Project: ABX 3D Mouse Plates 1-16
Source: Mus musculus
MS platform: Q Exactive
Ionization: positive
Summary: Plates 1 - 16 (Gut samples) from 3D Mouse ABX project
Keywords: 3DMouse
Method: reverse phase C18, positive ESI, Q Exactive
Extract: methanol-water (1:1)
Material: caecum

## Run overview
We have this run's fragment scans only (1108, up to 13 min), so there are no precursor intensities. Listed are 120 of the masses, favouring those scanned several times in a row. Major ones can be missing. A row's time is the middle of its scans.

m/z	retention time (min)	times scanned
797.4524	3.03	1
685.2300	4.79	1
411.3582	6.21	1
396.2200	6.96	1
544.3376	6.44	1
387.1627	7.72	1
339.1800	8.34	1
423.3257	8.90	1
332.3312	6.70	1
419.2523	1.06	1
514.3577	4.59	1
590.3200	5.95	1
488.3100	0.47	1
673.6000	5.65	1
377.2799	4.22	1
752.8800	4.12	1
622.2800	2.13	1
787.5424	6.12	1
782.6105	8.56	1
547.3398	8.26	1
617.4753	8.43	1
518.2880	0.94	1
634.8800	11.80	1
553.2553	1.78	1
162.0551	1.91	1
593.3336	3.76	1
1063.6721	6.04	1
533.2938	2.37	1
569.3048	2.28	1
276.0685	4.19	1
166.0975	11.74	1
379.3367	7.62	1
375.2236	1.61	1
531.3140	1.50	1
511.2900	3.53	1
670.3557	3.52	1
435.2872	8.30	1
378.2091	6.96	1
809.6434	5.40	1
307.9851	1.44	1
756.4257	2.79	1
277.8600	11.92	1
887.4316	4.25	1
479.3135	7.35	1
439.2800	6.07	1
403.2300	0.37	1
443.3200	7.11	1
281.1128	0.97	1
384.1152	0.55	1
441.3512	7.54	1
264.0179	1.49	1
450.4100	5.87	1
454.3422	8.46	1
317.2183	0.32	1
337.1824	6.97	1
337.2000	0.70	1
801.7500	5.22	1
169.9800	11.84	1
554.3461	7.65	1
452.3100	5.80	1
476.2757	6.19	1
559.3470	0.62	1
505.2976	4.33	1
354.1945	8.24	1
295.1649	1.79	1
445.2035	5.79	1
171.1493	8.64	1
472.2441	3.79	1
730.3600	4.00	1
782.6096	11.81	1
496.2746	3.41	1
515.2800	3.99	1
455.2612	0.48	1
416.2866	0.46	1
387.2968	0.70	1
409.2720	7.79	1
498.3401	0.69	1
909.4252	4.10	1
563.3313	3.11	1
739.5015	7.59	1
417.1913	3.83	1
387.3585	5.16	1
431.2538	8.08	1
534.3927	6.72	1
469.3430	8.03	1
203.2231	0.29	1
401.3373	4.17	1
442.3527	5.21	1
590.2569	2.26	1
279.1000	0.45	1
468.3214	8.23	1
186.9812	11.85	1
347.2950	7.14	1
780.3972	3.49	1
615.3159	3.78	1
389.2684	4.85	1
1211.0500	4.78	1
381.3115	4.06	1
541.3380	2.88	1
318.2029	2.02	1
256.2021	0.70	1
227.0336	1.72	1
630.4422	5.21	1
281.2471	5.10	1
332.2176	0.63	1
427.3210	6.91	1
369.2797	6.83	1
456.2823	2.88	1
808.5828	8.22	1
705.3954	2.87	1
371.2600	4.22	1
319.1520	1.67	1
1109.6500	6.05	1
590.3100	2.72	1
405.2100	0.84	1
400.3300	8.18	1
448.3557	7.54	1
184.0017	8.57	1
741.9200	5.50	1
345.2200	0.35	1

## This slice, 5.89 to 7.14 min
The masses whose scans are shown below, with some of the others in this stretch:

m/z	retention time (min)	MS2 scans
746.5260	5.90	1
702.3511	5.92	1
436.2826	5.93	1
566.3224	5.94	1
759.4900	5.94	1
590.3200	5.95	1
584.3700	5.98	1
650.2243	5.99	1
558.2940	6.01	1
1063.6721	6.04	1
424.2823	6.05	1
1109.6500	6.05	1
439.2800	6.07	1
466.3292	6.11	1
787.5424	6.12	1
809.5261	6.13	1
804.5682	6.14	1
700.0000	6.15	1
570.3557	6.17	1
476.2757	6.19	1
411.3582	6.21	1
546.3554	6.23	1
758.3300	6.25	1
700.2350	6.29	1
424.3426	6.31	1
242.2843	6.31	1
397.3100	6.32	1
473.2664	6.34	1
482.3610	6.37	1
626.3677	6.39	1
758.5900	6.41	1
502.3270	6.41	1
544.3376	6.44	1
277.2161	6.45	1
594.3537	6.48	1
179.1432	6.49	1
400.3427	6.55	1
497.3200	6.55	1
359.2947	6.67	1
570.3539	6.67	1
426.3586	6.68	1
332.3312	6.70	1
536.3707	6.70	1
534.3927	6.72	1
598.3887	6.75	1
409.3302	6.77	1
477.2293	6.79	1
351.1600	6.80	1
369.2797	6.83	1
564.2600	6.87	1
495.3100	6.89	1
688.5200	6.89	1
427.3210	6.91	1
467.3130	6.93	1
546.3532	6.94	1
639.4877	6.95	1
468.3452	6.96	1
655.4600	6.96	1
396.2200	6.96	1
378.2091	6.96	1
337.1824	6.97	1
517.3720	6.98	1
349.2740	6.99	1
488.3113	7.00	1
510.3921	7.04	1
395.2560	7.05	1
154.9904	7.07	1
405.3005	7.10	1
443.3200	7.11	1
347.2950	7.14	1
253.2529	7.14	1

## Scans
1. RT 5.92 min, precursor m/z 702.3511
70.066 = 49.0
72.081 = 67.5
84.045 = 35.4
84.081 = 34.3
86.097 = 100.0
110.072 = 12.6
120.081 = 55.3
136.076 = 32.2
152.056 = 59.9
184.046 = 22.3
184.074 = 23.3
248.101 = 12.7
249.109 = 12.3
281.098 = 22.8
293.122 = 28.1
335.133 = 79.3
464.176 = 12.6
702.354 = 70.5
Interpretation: Likely formula C33H53N5O8S ([M+Na]+, ion C33H53N5NaO8S+). This scan alone may not settle the call.
Assigned peaks: m/z 702.354 precursor; m/z 249.109 C9H17N2O6+; m/z 248.101 C10H15N3NaO3+; m/z 136.076 C8H10NO+; m/z 120.081 C8H10N+; m/z 110.072 C5H8N3+; m/z 86.097 C5H12N+; m/z 84.081 C5H10N+; m/z 84.045 C4H6NO+; m/z 72.081 C4H10N+; m/z 70.066 C4H8N+

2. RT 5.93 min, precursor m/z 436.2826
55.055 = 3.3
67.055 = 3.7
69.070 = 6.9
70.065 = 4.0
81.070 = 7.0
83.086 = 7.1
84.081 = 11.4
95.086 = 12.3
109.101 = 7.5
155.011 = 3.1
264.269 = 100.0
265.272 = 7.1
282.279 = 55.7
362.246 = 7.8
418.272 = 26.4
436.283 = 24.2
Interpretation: A weak lead: LPE O-16:2, C21H42NO6P, [M+H]+.
Assigned peaks: m/z 436.283 precursor; m/z 418.272 C21H41NO5P+ loss of H2O; m/z 362.246 C18H37NO4P+ loss of C3H6O2; m/z 282.279 C18H36NO+; m/z 264.269 C18H34N+; m/z 109.101 C8H13+; m/z 95.086 C7H11+; m/z 84.081 C5H10N+; m/z 83.086 C6H11+; m/z 81.070 C6H9+; m/z 70.065 C4H8N+; m/z 69.070 C5H9+

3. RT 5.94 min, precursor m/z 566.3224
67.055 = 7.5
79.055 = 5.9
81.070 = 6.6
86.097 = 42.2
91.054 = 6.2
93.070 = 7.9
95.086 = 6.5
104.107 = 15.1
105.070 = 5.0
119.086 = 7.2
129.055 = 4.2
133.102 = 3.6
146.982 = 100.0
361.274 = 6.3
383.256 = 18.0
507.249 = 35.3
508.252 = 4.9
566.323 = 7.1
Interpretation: Likely formula C28H50NO7P ([M+Na]+, ion C28H50NNaO7P+). Class: Glycerophospholipids.
Assigned peaks: m/z 566.323 precursor; m/z 507.249 C25H41NaO7P+ loss of C3H9N; m/z 361.274 C23H37O3+; m/z 146.982 C2H5NaO4P+; m/z 129.055 C6H9O3+; m/z 119.086 C9H11+; m/z 105.070 C8H9+; m/z 104.107 C5H14NO+; m/z 95.086 C7H11+; m/z 93.070 C7H9+; m/z 91.054 C7H7+; m/z 86.097 C5H12N+; m/z 81.070 C6H9+; m/z 79.055 C6H7+; m/z 67.055 C5H7+

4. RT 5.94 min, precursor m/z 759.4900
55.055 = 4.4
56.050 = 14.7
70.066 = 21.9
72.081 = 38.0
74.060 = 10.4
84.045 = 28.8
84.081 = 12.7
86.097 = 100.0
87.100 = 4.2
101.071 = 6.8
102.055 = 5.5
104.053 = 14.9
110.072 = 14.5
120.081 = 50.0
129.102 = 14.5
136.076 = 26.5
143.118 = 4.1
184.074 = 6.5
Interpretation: Low-mass fragments fit 136.076 C8H10NO+, 129.102 C6H13N2O+, 120.081 C8H10N+, 110.072 C5H8N3+, 102.055 C4H8NO2+, 101.071 C4H9N2O+, 86.097 C5H12N+, 84.081 C5H10N+, 84.045 C4H6NO+, 74.060 C3H8NO+, 72.081 C4H10N+, 70.066 C4H8N+, 56.050 C3H6N+. No formula scored well. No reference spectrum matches.

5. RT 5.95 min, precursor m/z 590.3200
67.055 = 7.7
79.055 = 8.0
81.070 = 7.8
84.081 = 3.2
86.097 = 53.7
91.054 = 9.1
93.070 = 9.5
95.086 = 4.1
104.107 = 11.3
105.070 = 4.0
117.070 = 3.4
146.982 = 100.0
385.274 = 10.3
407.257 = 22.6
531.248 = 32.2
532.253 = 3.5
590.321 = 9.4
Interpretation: A weak lead: LPC 22:6, C30H50NO7P, [M+Na]+.
Assigned peaks: m/z 590.321 precursor; m/z 531.248 C27H41NaO7P+ loss of C3H9N; m/z 385.274 C25H37O3+; m/z 146.982 C2H5NaO4P+; m/z 104.107 C5H14NO+; m/z 95.086 C7H11+; m/z 93.070 C7H9+; m/z 91.054 C7H7+; m/z 86.097 C5H12N+; m/z 81.070 C6H9+; m/z 79.055 C6H7+; m/z 67.055 C5H7+

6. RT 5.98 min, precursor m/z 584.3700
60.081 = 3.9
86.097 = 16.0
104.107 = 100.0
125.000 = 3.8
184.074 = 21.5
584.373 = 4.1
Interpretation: Ion formula probably C31H55NO7P+. Class: Glycerophospholipids.
Assigned peaks: m/z 584.373 precursor; m/z 184.074 C5H15NO4P+; m/z 104.107 C5H14NO+; m/z 86.097 C5H12N+

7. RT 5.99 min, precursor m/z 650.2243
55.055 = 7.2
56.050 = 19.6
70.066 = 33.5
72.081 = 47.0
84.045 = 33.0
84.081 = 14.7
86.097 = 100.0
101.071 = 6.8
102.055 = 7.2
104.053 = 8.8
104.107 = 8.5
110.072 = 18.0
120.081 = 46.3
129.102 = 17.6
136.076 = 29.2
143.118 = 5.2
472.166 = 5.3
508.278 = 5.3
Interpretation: Low-mass fragments fit 143.118 C7H15N2O+, 136.076 C8H10NO+, 129.102 C6H13N2O+, 120.081 C8H10N+, 110.072 C5H8N3+, 104.107 C5H14NO+, 102.055 C4H8NO2+, 101.071 C4H9N2O+, 86.097 C5H12N+, 84.081 C5H10N+, 84.045 C4H6NO+, 72.081 C4H10N+, 70.066 C4H8N+, 56.050 C3H6N+, 55.055 C4H7+. Ranked ion formulas (unconfirmed): C22H40N3O19+ 0.14. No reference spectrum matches.

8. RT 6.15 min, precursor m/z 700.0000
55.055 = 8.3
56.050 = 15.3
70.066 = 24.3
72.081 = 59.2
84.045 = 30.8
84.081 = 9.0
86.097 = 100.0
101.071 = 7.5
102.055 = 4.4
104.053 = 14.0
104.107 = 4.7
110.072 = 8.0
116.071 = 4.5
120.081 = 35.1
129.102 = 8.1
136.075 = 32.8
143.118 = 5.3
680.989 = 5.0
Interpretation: Low-mass fragments fit 143.118 C7H15N2O+, 129.102 C6H13N2O+, 120.081 C8H10N+, 110.072 C5H8N3+, 101.071 C4H9N2O+, 86.097 C5H12N+, 84.081 C5H10N+, 84.045 C4H6NO+, 72.081 C4H10N+, 70.066 C4H8N+, 56.050 C3H6N+, 55.055 C4H7+. No formula scored well. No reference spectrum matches.

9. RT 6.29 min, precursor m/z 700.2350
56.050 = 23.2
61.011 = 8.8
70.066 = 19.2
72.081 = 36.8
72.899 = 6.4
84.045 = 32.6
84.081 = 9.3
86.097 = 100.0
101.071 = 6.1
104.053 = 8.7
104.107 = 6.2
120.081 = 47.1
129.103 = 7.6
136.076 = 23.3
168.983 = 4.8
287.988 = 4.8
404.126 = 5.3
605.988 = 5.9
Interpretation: Low-mass fragments fit 136.076 C8H10NO+, 129.103 C6H13N2O+, 120.081 C8H10N+, 104.107 C5H14NO+, 101.071 C4H9N2O+, 86.097 C5H12N+, 84.081 C5H10N+, 84.045 C4H6NO+, 72.081 C4H10N+, 70.066 C4H8N+, 56.050 C3H6N+. No formula scored well. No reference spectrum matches.

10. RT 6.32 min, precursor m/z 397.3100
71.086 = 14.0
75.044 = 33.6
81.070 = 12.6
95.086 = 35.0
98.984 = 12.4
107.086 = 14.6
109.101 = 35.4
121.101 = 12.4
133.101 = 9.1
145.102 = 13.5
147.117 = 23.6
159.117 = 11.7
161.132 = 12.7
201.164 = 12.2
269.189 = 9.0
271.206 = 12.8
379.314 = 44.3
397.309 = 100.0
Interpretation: Ion formula probably C27H41O2+.
Assigned peaks: m/z 397.309 precursor; m/z 271.206 C19H27O+; m/z 269.189 C19H25O+; m/z 201.164 C15H21+; m/z 161.132 C12H17+; m/z 159.117 C12H15+; m/z 147.117 C11H15+; m/z 145.102 C11H13+; m/z 133.101 C10H13+; m/z 121.101 C9H13+; m/z 109.101 C8H13+; m/z 107.086 C8H11+; m/z 95.086 C7H11+; m/z 81.070 C6H9+; m/z 75.044 C3H7O2+; m/z 71.086 C5H11+

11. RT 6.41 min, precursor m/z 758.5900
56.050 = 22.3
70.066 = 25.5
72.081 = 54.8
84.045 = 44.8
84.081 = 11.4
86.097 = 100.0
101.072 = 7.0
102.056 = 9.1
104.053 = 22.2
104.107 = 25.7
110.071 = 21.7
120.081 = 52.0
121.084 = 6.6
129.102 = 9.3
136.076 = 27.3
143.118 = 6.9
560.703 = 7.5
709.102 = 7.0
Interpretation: Low-mass fragments fit 136.076 C8H10NO+, 129.102 C6H13N2O+, 120.081 C8H10N+, 110.071 C5H8N3+, 104.107 C5H14NO+, 102.056 C4H8NO2+, 101.072 C4H9N2O+, 86.097 C5H12N+, 84.081 C5H10N+, 84.045 C4H6NO+, 72.081 C4H10N+, 70.066 C4H8N+, 56.050 C3H6N+. No formula scored well. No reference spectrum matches.

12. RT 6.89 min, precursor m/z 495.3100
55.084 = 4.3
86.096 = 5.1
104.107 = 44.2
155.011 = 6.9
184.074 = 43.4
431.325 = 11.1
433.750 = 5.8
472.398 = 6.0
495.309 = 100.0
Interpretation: Low-mass fragments fit 104.107 C5H14NO+, 86.096 C5H12N+. No formula scored well. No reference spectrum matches.

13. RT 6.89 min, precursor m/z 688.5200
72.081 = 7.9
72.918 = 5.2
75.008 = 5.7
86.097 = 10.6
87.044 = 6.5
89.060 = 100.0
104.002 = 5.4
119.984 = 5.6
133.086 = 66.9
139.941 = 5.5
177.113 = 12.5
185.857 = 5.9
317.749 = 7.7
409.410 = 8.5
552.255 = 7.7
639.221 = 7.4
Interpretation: [M+NH4]+ of C34H70O12; a weak lead is CCCCCCCCCCCCOCCOCCOCCOCCOCCOCCOCCOCCOCCOCCOCCO or something close to it. Class: Organooxygen compounds.
Assigned peaks: m/z 177.113 C8H17O4+; m/z 133.086 C6H13O3+; m/z 89.060 C4H9O2+; m/z 87.044 C4H7O2+; m/z 75.008 C2H3O3+

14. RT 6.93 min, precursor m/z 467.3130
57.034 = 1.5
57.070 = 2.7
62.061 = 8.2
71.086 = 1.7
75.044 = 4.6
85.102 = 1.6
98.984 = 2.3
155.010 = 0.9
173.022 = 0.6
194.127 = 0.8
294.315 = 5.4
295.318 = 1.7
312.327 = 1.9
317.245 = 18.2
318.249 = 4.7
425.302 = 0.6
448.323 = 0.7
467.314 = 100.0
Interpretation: Ion formula probably C28H44NaO4+. This scan alone may not settle the call.
Assigned peaks: m/z 467.314 precursor; m/z 317.245 C19H34NaO2+; m/z 85.102 C6H13+; m/z 75.044 C3H7O2+; m/z 71.086 C5H11+; m/z 57.070 C4H9+; m/z 57.034 C3H5O+

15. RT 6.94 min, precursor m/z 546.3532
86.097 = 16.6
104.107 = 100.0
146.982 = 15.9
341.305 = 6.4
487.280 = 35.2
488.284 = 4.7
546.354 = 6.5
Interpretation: Likely formula C26H54NO7P ([M+Na]+, ion C26H54NNaO7P+). Class: Glycerophospholipids.
Assigned peaks: m/z 546.354 precursor; m/z 487.280 C23H45NaO7P+ loss of C3H9N; m/z 341.305 C21H41O3+; m/z 146.982 C2H5NaO4P+; m/z 104.107 C5H14NO+; m/z 86.097 C5H12N+

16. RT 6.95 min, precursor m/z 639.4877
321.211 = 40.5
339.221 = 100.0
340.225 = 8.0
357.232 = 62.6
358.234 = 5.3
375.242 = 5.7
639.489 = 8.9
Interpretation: Ranked ion formulas (unconfirmed): C34H73O6P2+ 0.27. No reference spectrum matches.

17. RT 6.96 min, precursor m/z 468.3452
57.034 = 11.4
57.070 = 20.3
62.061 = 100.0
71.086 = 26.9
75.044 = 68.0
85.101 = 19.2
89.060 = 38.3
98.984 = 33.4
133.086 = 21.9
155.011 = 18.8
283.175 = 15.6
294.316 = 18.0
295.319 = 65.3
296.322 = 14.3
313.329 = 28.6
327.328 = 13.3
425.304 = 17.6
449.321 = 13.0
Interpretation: A weak lead: LPE O-18:0, C23H50NO6P, [M+H]+.
Assigned peaks: m/z 425.304 C21H46O6P+ loss of C2H5N; m/z 327.328 C21H43O2+; m/z 294.316 C20H40N+; m/z 155.011 C3H8O5P+; m/z 98.984 H4O4P+; m/z 85.101 C6H13+; m/z 75.044 C3H7O2+; m/z 71.086 C5H11+; m/z 62.061 C2H8NO+; m/z 57.070 C4H9+; m/z 57.034 C3H5O+

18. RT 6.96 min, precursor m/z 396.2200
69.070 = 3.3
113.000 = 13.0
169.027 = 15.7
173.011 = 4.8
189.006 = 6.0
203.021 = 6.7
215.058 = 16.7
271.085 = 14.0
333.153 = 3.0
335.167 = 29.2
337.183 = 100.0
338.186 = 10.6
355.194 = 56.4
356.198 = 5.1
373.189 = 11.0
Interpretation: Ranked ion formulas (unconfirmed): C21H34NO4S+ 0.28. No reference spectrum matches.

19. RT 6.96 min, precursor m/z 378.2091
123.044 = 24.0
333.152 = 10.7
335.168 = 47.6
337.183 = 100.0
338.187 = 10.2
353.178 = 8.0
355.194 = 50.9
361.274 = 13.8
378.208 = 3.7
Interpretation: Precursor loses C2H7N to 333.152. Low-mass fragments fit 123.044 C7H7O2+. No formula scored well. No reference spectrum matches.

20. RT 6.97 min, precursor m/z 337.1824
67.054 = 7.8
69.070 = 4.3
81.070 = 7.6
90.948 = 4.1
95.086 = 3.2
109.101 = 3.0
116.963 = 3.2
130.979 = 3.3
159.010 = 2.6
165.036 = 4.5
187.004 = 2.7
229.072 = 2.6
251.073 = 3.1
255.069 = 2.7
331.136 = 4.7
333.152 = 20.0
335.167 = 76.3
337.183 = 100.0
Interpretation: Low-mass fragments fit 81.070 C6H9+, 69.070 C5H9+, 67.054 C5H7+. No formula scored well. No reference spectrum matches.

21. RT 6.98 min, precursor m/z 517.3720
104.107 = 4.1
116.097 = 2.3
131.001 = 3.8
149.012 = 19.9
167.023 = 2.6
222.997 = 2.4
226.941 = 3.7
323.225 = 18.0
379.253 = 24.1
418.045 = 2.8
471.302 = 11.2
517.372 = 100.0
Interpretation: Ion formula C26H54NaO8+; adduct and structure open. Another ion of the same compound would help confirm this.

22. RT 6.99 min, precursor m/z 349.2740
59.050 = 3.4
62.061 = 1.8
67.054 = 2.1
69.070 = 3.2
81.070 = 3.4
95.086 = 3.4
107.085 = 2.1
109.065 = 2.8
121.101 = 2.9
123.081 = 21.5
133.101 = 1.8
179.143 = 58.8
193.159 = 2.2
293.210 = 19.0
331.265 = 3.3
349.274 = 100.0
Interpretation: Likely formula C22H36O3 ([M+H]+, ion C22H37O3+).
Chance of each structure for C22H36O3 [M+H]+: 12,15-Epoxy-13,14-dimethyleicosa-10,12,14-trienoic acid, CCCCCc1oc(C=CCCCCCCCCC(=O)O)c(C)c1C (0.38); something else (0.62)
Assigned peaks: m/z 349.274 precursor; m/z 331.265 C22H35O2+ loss of H2O; m/z 179.143 C12H19O+; m/z 123.081 C8H11O+; m/z 121.101 C9H13+; m/z 109.065 C7H9O+; m/z 95.086 C7H11+; m/z 81.070 C6H9+; m/z 69.070 C5H9+; m/z 59.050 C3H7O+

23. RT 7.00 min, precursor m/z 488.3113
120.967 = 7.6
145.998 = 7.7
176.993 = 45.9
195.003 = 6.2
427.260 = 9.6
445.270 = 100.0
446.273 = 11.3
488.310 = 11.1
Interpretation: Probably LPE O-18:1, C23H48NO6P, as [M+Na]+.
Assigned peaks: m/z 488.310 precursor; m/z 445.270 C21H43NaO6P+ loss of C2H5N; m/z 427.260 C21H41NaO5P+ loss of C2H7NO; m/z 195.003 C3H9NaO6P+; m/z 176.993 C3H7NaO5P+; m/z 145.998 C2H6NNaO3P+

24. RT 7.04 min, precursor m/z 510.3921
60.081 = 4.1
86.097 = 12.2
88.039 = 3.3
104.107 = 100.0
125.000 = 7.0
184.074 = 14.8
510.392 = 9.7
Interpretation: Likely formula C26H56NO6P ([M+H]+, ion C26H57NO6P+).
Assigned peaks: m/z 510.392 precursor; m/z 184.074 C5H15NO4P+; m/z 125.000 C2H6O4P+; m/z 104.107 C5H14NO+; m/z 86.097 C5H12N+; m/z 60.081 C3H10N+

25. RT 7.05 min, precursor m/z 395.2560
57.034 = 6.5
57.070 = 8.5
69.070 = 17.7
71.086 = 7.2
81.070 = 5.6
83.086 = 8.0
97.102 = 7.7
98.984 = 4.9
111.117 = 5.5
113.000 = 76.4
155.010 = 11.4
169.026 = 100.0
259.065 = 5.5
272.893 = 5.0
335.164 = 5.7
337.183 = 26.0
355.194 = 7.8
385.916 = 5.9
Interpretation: A weak lead: LPA O-16:1, C19H39O6P, [M+H]+. This scan alone may not settle the call.
Assigned peaks: m/z 169.026 C4H10O5P+; m/z 155.010 C3H8O5P+; m/z 113.000 CH6O4P+; m/z 111.117 C8H15+; m/z 98.984 H4O4P+; m/z 97.102 C7H13+; m/z 83.086 C6H11+; m/z 81.070 C6H9+; m/z 71.086 C5H11+; m/z 69.070 C5H9+; m/z 57.070 C4H9+; m/z 57.034 C3H5O+

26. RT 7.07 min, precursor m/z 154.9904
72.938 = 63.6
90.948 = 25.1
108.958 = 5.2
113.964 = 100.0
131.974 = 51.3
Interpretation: Reads as inorganic or metal-containing ion.

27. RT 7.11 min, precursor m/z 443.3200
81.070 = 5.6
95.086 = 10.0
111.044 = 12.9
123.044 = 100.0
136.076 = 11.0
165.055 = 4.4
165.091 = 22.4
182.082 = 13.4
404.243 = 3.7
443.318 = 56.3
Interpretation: Low-mass fragments fit 136.076 C8H10NO+, 123.044 C7H7O2+, 111.044 C6H7O2+, 95.086 C7H11+, 81.070 C6H9+. No formula scored well. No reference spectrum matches.

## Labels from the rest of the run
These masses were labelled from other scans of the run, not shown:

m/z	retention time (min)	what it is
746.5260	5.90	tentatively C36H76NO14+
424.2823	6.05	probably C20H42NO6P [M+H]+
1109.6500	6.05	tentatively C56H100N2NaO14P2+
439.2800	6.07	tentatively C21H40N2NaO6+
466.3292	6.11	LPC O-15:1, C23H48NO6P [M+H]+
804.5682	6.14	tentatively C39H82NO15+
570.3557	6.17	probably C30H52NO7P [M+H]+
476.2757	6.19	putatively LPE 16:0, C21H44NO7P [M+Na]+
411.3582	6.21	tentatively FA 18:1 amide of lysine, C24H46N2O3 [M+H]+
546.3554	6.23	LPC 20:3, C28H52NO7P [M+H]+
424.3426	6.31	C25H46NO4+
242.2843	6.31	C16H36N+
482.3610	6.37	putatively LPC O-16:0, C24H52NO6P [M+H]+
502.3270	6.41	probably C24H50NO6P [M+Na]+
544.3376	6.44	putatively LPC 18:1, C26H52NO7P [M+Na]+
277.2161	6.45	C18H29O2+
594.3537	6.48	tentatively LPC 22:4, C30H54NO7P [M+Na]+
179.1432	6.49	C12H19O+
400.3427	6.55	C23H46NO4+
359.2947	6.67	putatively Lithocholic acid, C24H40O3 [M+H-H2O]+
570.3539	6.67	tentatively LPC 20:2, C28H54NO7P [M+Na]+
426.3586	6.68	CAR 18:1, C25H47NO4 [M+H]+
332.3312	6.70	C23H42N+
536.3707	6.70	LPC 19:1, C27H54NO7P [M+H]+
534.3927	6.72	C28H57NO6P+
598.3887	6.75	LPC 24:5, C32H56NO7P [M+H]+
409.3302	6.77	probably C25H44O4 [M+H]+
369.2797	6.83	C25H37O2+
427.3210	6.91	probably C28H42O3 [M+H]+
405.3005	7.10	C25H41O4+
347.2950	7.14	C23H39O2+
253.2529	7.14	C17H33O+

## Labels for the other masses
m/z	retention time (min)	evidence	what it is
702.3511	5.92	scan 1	probably C33H53N5O8S [M+Na]+
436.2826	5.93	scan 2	tentatively LPE O-16:2, C21H42NO6P [M+H]+
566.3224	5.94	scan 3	probably C28H50NO7P [M+Na]+
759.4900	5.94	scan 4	not assigned
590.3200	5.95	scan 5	tentatively LPC 22:6, C30H50NO7P [M+Na]+
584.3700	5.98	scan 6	tentatively C31H55NO7P+
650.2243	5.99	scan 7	not assigned
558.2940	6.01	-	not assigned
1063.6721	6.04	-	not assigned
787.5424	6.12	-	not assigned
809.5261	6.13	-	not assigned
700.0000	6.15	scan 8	not assigned
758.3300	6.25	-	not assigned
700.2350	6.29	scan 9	not assigned
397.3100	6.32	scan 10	tentatively C27H41O2+
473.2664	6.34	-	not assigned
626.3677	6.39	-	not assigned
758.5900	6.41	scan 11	not assigned
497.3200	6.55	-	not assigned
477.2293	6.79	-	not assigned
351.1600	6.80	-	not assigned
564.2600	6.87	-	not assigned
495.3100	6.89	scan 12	not assigned
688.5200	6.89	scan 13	tentatively CCCCCCCCCCCCOCCOCCOCCOCCOCCOCCOCCOCCOCCOCCOCCO or an isomer, C34H70O12 [M+NH4]+, usually a lab contaminant
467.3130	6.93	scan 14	tentatively C28H44NaO4+
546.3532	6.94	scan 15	probably C26H54NO7P [M+Na]+
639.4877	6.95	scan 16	not assigned
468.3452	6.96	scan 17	tentatively LPE O-18:0, C23H50NO6P [M+H]+
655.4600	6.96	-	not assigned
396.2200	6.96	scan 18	not assigned
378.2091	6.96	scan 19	not assigned
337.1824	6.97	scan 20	not assigned
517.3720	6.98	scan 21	probably C26H54NaO8+
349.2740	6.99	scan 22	probably C22H36O3 [M+H]+
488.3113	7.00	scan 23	likely LPE O-18:1, C23H48NO6P [M+Na]+
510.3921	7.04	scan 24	probably C26H56NO6P [M+H]+
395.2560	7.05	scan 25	tentatively LPA O-16:1, C19H39O6P [M+H]+
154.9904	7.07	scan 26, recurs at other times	probably an inorganic or metal-containing ion (perhaps background, or a peak's tail)
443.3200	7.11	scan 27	not assigned